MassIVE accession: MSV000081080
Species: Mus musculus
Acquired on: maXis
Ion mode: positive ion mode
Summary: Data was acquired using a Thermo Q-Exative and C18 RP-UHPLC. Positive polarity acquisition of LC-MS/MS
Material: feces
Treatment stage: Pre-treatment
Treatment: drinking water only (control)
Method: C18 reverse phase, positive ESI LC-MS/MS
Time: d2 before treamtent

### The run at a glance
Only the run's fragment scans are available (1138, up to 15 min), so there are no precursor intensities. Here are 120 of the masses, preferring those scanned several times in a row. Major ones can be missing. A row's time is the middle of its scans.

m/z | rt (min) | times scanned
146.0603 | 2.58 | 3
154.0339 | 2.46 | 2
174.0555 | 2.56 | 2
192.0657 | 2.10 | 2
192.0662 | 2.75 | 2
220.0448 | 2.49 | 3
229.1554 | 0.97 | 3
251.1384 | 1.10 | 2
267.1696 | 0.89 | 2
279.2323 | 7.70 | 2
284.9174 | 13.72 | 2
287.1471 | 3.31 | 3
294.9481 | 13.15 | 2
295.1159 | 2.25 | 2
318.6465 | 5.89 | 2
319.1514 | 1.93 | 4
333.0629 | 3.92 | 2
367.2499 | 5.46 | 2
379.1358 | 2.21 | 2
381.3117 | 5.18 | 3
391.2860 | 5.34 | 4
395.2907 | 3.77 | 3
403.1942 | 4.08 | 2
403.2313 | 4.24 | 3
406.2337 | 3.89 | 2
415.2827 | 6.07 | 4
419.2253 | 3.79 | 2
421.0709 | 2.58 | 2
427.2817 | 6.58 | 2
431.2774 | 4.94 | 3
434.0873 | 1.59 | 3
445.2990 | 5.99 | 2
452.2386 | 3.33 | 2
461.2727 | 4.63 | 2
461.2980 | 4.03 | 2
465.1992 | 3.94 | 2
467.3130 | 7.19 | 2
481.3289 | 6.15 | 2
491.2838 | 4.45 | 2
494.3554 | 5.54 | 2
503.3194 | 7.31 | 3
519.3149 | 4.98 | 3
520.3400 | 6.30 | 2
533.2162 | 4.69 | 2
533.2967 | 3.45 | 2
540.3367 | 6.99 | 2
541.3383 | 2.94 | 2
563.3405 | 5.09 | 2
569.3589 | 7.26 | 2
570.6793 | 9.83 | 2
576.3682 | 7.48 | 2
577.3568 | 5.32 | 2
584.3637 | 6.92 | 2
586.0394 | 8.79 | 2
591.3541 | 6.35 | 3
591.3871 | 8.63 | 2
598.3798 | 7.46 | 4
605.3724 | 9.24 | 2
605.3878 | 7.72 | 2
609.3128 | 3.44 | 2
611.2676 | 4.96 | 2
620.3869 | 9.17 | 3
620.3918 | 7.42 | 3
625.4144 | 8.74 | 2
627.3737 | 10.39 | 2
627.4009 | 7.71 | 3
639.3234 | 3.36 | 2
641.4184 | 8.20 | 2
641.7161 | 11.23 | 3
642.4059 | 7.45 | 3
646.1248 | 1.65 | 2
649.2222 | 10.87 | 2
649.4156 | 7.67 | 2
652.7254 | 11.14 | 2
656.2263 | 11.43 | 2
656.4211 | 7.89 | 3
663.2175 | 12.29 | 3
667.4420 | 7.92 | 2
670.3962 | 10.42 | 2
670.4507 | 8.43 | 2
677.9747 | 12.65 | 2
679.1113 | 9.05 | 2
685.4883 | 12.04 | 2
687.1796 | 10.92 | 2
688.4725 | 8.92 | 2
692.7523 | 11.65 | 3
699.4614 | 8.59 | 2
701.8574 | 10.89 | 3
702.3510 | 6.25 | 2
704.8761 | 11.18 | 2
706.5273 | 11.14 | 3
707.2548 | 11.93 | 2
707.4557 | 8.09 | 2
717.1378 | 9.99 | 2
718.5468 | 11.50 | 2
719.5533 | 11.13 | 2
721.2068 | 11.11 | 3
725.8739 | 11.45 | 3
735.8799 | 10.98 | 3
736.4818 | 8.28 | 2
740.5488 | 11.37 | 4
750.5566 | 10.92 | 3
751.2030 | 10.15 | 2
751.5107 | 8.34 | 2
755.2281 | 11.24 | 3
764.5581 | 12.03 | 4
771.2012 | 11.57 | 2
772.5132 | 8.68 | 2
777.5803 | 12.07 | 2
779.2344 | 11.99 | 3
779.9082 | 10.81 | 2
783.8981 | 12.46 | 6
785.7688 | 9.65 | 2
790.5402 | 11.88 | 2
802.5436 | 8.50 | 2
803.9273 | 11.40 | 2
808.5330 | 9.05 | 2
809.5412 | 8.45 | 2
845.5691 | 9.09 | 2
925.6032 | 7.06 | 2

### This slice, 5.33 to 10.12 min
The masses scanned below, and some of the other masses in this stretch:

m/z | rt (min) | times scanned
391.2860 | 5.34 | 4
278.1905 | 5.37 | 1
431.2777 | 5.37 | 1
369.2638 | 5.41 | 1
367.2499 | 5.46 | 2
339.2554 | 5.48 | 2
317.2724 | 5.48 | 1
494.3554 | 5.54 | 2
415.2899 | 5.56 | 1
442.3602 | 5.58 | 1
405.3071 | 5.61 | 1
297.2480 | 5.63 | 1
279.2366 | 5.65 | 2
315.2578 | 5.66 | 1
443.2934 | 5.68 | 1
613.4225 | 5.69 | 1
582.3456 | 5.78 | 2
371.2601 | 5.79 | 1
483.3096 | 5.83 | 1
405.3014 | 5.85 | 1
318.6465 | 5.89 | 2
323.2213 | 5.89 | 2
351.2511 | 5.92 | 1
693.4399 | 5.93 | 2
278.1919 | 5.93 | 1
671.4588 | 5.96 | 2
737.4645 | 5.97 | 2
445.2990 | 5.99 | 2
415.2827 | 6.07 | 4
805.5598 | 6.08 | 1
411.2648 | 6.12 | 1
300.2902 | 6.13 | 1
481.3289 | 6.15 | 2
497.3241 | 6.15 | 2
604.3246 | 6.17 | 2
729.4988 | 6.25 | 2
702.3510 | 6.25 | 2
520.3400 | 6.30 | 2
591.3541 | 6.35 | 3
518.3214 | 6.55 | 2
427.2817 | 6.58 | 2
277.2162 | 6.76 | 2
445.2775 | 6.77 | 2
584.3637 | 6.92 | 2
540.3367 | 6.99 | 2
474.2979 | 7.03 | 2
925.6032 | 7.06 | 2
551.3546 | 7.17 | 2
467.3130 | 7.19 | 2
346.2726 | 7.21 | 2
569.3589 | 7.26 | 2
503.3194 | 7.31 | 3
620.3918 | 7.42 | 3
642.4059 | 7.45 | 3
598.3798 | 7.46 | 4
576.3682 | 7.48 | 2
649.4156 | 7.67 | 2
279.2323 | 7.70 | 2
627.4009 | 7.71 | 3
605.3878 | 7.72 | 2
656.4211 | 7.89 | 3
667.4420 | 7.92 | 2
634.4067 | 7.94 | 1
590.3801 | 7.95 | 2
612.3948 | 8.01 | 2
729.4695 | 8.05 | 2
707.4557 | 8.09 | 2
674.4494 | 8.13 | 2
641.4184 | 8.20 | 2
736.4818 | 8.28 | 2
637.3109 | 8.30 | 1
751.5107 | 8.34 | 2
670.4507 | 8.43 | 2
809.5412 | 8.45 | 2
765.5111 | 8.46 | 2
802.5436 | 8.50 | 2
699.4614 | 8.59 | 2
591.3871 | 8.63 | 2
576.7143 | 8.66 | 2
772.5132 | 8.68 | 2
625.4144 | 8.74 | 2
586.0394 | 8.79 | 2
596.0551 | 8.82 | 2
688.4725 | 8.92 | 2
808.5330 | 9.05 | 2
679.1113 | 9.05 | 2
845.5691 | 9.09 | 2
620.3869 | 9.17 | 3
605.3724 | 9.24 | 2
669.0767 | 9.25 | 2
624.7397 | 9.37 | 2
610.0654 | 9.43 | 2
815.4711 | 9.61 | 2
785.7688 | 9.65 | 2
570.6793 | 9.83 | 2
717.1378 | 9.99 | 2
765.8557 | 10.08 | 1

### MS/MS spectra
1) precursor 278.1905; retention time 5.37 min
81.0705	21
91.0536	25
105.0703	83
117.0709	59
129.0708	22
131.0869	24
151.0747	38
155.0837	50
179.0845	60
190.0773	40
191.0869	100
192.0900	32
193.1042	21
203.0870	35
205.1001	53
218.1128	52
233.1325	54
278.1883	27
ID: Composition C20H24N+; not identified further.

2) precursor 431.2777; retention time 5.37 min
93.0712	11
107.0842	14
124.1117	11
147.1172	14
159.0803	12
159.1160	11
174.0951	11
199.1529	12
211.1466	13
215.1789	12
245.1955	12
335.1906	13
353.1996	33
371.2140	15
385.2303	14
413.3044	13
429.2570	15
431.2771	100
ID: Composition C24H40NaO5+; not identified further. A better scan would help confirm this.

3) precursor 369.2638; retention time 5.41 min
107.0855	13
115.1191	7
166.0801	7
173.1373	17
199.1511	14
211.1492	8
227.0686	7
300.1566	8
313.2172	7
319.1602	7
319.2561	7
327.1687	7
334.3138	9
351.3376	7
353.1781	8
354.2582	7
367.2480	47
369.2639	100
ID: Ion formula probably C21H37O5+.

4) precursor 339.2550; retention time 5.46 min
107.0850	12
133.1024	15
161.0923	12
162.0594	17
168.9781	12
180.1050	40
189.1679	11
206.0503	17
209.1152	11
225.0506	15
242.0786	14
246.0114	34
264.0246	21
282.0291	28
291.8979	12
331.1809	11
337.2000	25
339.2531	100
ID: Ion formula probably C20H35O4+. A better scan would help confirm this. Much of the strong signal is not assigned to this ion.

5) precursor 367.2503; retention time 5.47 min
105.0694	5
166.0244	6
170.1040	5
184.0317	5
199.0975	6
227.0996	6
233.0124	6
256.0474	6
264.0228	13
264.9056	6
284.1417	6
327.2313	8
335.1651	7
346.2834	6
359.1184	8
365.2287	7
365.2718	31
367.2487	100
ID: Fragments with one fitting formula: 166.0244 C6H4N3O3+, 105.0694 C8H9+.

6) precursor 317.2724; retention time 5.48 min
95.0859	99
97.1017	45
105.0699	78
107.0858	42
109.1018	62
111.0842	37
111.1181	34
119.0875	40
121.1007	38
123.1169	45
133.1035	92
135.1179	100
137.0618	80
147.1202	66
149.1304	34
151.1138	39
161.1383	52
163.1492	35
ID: Fragments with one fitting formula: 109.1018 C8H13+, 107.0858 C8H11+, 105.0699 C8H9+, 97.1017 C7H13+, 95.0859 C7H11+.

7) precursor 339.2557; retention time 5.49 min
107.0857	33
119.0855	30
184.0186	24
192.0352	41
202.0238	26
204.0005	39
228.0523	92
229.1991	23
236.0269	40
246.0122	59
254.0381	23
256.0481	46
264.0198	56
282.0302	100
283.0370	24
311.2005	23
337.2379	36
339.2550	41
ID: Fragments with one fitting formula: 119.0855 C9H11+, 107.0857 C8H11+.

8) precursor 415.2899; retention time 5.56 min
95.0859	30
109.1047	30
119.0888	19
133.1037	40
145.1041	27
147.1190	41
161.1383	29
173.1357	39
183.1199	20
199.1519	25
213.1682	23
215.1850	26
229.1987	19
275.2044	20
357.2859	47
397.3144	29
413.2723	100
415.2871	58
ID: Fragments with one fitting formula: 95.0859 C7H11+.

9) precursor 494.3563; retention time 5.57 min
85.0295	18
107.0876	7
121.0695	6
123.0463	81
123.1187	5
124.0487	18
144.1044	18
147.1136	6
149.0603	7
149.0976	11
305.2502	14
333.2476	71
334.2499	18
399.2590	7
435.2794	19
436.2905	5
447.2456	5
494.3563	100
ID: No confident match or formula.

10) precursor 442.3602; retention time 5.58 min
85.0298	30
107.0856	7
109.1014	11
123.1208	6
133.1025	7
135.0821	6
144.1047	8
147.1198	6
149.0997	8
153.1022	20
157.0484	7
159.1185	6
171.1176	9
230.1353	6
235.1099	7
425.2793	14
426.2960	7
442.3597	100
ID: Fragments with one fitting formula: 153.1022 C8H13N2O+, 109.1014 C8H13+, 107.0856 C8H11+.

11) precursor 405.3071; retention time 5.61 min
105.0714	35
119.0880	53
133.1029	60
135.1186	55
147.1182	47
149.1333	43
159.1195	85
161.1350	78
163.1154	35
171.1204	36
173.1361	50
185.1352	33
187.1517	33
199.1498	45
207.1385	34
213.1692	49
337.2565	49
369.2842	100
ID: Neutral losses: 2 H2O to 369.2842.

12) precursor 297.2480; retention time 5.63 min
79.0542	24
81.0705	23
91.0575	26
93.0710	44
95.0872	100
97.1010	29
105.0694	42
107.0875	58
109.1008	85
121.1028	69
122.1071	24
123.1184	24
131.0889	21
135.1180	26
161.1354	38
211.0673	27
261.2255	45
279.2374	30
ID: Neutral losses: H2O to 279.2374, 2 H2O to 261.2255. Fragments with one fitting formula: 97.1010 C7H13+, 81.0705 C6H9+, 79.0542 C6H7+.

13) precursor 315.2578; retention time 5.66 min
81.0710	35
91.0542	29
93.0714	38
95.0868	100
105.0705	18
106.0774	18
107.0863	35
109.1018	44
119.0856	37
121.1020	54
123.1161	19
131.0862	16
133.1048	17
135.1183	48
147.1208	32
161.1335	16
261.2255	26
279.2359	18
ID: Neutral losses: 2 H2O to 279.2359, 3 H2O to 261.2255. Fragments with one fitting formula: 109.1018 C8H13+, 105.0705 C8H9+, 91.0542 C7H7+. Commonly read as 91.0542 (benzyl or tropylium), though other structures fit.

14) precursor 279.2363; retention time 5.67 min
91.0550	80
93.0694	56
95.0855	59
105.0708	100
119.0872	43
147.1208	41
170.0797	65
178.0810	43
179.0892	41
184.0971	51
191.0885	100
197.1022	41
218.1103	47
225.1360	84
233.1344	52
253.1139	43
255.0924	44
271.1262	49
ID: Unknown.

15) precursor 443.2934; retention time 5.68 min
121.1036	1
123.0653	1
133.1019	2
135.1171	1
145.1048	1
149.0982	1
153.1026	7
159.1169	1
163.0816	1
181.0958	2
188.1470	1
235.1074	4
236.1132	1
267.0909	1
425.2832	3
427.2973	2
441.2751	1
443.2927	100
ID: Neutral losses: H2O to 425.2832. Fragments with one fitting formula: 159.1169 C12H15+, 153.1026 C8H13N2O+, 135.1171 C10H15+.

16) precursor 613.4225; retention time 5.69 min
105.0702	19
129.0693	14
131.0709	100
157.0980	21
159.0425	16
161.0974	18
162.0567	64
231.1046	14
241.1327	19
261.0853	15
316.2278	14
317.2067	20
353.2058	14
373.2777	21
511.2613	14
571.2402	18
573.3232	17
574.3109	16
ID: Fragments with one fitting formula: 131.0709 C6H11O3+, 129.0693 C10H9+, 105.0702 C8H9+.

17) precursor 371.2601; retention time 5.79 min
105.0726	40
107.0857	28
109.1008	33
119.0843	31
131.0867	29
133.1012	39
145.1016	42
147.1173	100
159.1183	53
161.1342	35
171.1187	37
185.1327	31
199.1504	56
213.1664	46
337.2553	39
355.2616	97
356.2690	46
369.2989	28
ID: Composition C24H35O3+; not identified further. A better scan would help confirm this. Much of the strong signal is not assigned to this ion.

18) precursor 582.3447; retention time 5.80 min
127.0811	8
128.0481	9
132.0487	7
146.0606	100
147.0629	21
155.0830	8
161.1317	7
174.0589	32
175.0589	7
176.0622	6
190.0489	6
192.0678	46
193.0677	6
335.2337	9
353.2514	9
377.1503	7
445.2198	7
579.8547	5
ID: Likely formula C34H47NO7 ([M+H]+, ion C34H48NO7+). Class: Steroids and steroid derivatives. A better scan would help confirm this.
Peaks:
  146.0606 = C9H8NO+
  161.1317 = C12H17+
  175.0589 = C7H11O5+
  190.0489 = C10H8NO3+
  353.2514 = C17H37O7+
  445.2198 = C25H33O7+
Candidates for C34H47NO7 [M+H]+, with the chance of each:
  CC(CCC(=O)O)C1CCC2C3C(O)CC4CC(OC(=O)CC5C(=O)Nc6ccccc65)CCC4(C)C3CC(O)C12C (in silico) (0.13)
  none of these (0.87)

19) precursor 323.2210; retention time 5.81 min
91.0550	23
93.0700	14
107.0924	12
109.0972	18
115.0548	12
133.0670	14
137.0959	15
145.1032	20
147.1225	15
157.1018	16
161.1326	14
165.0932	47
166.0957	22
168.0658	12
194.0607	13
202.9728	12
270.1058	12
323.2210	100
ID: Ion formula probably C19H31O4+. A better scan would help confirm this. Much of the strong signal is not assigned to this ion.

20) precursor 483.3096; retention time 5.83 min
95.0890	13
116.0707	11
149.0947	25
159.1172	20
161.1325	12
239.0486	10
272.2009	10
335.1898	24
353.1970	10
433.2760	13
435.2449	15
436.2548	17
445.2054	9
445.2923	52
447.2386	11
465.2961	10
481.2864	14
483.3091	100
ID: Fragments with one fitting formula: 161.1325 C12H17+, 159.1172 C12H15+, 116.0707 C5H10NO2+.

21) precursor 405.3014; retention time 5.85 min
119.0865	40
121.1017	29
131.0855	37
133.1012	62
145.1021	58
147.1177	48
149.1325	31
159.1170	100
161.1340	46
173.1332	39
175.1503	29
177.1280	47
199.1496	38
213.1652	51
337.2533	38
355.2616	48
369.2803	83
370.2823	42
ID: Likely formula C25H40O4 ([M+H]+, ion C25H41O4+). A better scan would help confirm this.
Peaks:
  121.1017 = C9H13+
  131.0855 = C10H11+
  133.1012 = C10H13+
  149.1325 = C11H17+
  159.1170 = C12H15+
  173.1332 = C13H17+
  177.1280 = C12H17O+
  337.2533 = C24H33O+
  355.2616 = C24H35O2+
  369.2803 = C25H37O2+ (loss of 2 H2O)
Candidates for C25H40O4 [M+H]+, with the chance of each:
  7b-Hydroxy-3-oxo-5b-cholan-24-oate, COC(=O)CCC(C)C1CCC2C3C(O)CC4CC(=O)CCC4(C)C3CCC12C (0.16)
  COC(=O)CCC(C)C1CCC2C3CC(=O)C4CC(O)CCC4(C)C3CCC12C (0.08)
  none of these (0.76)

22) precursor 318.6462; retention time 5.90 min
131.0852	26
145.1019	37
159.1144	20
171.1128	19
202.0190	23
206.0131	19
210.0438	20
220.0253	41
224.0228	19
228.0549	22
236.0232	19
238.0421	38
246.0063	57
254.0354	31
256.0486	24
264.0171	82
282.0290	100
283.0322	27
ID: Unknown.

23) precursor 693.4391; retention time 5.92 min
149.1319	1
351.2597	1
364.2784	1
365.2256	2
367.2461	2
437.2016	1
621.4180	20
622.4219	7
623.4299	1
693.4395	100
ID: Ion formula probably C33H66NaO13+. Another ion of the same compound would help confirm this.
Peaks:
  149.1319 = C11H17+
  365.2256 = C28H29+
  693.4395 = precursor

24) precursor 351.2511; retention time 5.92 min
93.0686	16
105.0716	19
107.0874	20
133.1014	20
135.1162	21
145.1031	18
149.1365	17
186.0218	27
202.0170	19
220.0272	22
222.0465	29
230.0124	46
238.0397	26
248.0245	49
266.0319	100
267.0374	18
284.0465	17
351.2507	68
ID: Fragments with one fitting formula: 135.1162 C10H15+, 133.1014 C10H13+.

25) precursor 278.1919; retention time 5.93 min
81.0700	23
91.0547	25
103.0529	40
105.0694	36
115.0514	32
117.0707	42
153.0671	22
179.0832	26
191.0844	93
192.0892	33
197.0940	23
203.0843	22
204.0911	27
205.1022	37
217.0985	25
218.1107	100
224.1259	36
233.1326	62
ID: Composition C20H24N+; not identified further. A better scan would help confirm this. Much of the strong signal is not assigned to this ion.

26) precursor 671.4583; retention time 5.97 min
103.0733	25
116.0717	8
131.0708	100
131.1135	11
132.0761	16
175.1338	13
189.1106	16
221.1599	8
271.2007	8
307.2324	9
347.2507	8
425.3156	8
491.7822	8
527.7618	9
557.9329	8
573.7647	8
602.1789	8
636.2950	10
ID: Ion formula probably C33H67O13+. A better scan would help confirm this.
Peaks:
  131.0708 = C6H11O3+
Candidates for C33H66O13 [M+H]+, with the chance of each:
  CC(O)COC(C)COC(C)COC(C)COC(C)COC(C)COC(C)COC(C)COC(C)COC(C)COCCC(=O)O (0.11)
  none of these (0.89)

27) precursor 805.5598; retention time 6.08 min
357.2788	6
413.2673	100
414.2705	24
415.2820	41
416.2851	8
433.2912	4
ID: [M+Na]+ of C48H78O8; a weak lead is CC(CCC(=O)O)C1CCC2C3C(O)CC4CC(OC(=O)CCC(C)C5CCC6C7C(O)CC8CC(O)CCC8(C)C7CC(O)C56C)CCC4(C)C3CCC12C or something close to it. Another ion of the same compound would help confirm this.
Peaks:
  357.2788 = C24H37O2+
  433.2912 = C24H42NaO5+

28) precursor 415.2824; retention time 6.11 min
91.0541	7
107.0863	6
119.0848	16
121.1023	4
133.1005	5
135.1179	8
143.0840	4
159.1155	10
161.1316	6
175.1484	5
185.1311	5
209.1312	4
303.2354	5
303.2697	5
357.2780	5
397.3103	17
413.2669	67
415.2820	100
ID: Ion formula probably C24H40NaO4+.

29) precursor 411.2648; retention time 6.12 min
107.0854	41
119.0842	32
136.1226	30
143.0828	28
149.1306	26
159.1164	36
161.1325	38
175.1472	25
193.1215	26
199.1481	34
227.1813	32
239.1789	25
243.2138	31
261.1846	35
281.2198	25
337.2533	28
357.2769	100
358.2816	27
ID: Ion formula probably C25H35N2O3+.

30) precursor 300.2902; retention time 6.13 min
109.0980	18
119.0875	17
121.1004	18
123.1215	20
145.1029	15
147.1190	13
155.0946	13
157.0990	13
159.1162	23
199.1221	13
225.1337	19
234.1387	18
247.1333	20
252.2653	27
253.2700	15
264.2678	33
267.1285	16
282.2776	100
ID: Composition C18H38NO2+; not identified further. Much of the strong signal is not assigned to this ion.

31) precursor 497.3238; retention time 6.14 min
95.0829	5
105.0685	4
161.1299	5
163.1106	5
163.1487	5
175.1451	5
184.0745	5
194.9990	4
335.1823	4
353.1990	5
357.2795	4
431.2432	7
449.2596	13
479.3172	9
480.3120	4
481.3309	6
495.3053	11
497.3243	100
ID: Fragments with one fitting formula: 163.1487 C12H19+.

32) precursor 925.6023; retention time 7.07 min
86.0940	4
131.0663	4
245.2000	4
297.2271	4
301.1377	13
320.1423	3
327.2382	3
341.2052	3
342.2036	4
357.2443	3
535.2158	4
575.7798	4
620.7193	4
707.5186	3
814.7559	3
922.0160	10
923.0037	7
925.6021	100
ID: No annotation.

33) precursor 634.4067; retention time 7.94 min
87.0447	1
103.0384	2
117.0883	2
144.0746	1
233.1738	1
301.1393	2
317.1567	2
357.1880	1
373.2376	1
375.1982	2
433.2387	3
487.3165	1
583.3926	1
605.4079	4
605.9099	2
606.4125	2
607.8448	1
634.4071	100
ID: Fragments with one fitting formula: 103.0384 C4H7O3+, 87.0447 C4H7O2+.

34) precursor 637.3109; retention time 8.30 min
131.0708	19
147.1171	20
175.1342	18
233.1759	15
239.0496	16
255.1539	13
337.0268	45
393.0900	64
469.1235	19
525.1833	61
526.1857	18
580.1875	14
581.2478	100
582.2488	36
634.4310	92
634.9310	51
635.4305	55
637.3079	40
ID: Neutral losses: C4H8 to 581.2478. Fragments with one fitting formula: 147.1171 C11H15+, 131.0708 C6H11O3+.

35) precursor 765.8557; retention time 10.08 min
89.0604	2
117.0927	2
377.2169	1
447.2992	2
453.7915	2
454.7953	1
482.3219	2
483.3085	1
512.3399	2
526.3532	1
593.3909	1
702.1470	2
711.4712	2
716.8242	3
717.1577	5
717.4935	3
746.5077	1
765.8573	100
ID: Fragments with one fitting formula: 89.0604 C4H9O2+. Commonly read as 89.0604 (polyethylene glycol unit), though other structures fit.

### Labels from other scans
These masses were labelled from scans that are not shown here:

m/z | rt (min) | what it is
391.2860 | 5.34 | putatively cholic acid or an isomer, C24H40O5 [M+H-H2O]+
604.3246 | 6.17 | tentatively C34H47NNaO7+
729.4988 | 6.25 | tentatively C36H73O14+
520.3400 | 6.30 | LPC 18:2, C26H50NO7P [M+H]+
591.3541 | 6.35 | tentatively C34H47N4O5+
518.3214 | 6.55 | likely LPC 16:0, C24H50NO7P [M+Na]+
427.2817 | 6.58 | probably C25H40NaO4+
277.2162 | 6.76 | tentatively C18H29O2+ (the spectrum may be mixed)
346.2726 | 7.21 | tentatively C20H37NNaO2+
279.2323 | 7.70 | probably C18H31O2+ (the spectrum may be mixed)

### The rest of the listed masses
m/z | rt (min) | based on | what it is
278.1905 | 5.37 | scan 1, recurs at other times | probably C20H24N+ (perhaps background, or a peak's tail)
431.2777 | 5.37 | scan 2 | probably C24H40NaO5+
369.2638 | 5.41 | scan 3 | tentatively C21H37O5+
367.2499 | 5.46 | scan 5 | unknown
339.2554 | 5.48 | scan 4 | tentatively C20H35O4+ (the spectrum may be mixed)
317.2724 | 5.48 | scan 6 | unknown
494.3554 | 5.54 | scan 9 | unknown
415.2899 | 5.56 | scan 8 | unknown
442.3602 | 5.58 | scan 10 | unknown
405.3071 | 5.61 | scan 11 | unknown
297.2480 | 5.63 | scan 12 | unknown
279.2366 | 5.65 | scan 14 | unknown
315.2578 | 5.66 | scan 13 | unknown
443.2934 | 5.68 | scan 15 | unknown
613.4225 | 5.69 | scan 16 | unknown
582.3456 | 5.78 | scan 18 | probably C34H47NO7 [M+H]+
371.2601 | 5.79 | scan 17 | probably C24H35O3+ (the spectrum may be mixed)
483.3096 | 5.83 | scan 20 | unknown
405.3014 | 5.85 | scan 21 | probably C25H40O4 [M+H]+
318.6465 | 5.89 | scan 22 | unknown
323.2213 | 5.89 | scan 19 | tentatively C19H31O4+ (the spectrum may be mixed)
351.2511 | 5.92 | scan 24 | unknown
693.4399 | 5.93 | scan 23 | tentatively C33H66NaO13+
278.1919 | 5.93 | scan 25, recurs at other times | probably C20H24N+ (the spectrum may be mixed) (perhaps background, or a peak's tail)
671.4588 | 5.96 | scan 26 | tentatively C33H67O13+
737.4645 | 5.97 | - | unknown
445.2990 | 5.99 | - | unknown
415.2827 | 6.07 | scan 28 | tentatively C24H40NaO4+
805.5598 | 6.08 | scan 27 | tentatively CC(CCC(=O)O)C1CCC2C3C(O)CC4CC(OC(=O)CCC(C)C5CCC6C7C(O)CC8CC(O)CCC8(C)C7CC(O)C56C)CCC4(C)C3CCC12C or an isomer, C48H78O8 [M+Na]+
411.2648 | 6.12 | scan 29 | tentatively C25H35N2O3+
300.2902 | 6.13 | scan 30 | probably C18H38NO2+ (the spectrum may be mixed)
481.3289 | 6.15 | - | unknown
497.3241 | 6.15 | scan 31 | unknown
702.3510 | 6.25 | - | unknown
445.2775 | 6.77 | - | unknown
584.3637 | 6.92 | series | probably a PEG-type polymer or detergent, in a series with steps of C2H4O
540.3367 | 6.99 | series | probably a PEG-type polymer or detergent, in a series with steps of C2H4O
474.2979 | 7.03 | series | probably a PEG-type polymer or detergent, in a series with steps of C2H4O
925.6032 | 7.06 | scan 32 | unknown
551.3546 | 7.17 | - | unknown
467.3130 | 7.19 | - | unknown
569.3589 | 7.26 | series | probably a PEG-type polymer or detergent, in a series with steps of C2H4O
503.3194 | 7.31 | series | probably a PEG-type polymer or detergent, in a series with steps of C2H4O
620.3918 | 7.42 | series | probably a PEG-type polymer or detergent, in a series with steps of C2H4O
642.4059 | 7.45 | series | probably a PEG-type polymer or detergent, in a series with steps of C2H4O
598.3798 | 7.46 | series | probably a PEG-type polymer or detergent, in a series with steps of C2H4O
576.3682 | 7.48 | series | probably a PEG-type polymer or detergent, in a series with steps of C2H4O
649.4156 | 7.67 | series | probably a PEG-type polymer or detergent, in a series with steps of C2H4O
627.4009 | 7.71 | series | probably a PEG-type polymer or detergent, in a series with steps of C2H4O
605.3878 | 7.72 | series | probably a PEG-type polymer or detergent, in a series with steps of C2H4O
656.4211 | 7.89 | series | probably a PEG-type polymer or detergent, in a series with steps of C2H4O
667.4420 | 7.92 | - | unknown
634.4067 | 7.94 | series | probably a PEG-type polymer or detergent, in a series with steps of C2H4O
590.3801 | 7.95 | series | probably a PEG-type polymer or detergent, in a series with steps of C2H4O
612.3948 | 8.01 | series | probably a PEG-type polymer or detergent, in a series with steps of C2H4O
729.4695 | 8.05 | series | probably a PEG-type polymer or detergent, in a series with steps of C2H4O
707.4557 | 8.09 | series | probably a PEG-type polymer or detergent, in a series with steps of C2H4O
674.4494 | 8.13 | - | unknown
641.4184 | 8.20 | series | probably a PEG-type polymer or detergent, in a series with steps of C2H4O
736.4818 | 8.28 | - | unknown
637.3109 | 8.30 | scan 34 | unknown
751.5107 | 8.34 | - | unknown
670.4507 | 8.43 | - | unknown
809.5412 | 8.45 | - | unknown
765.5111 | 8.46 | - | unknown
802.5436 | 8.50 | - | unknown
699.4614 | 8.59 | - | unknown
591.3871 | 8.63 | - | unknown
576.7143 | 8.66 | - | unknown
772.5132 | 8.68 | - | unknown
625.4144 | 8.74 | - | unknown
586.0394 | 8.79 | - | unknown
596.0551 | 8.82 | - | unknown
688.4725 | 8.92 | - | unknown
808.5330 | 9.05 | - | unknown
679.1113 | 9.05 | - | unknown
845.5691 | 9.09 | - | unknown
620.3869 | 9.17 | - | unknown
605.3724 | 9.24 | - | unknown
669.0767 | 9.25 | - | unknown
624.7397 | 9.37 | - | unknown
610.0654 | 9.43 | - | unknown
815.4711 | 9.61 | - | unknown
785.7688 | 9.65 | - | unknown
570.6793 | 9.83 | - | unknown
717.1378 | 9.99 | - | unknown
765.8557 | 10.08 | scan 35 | unknown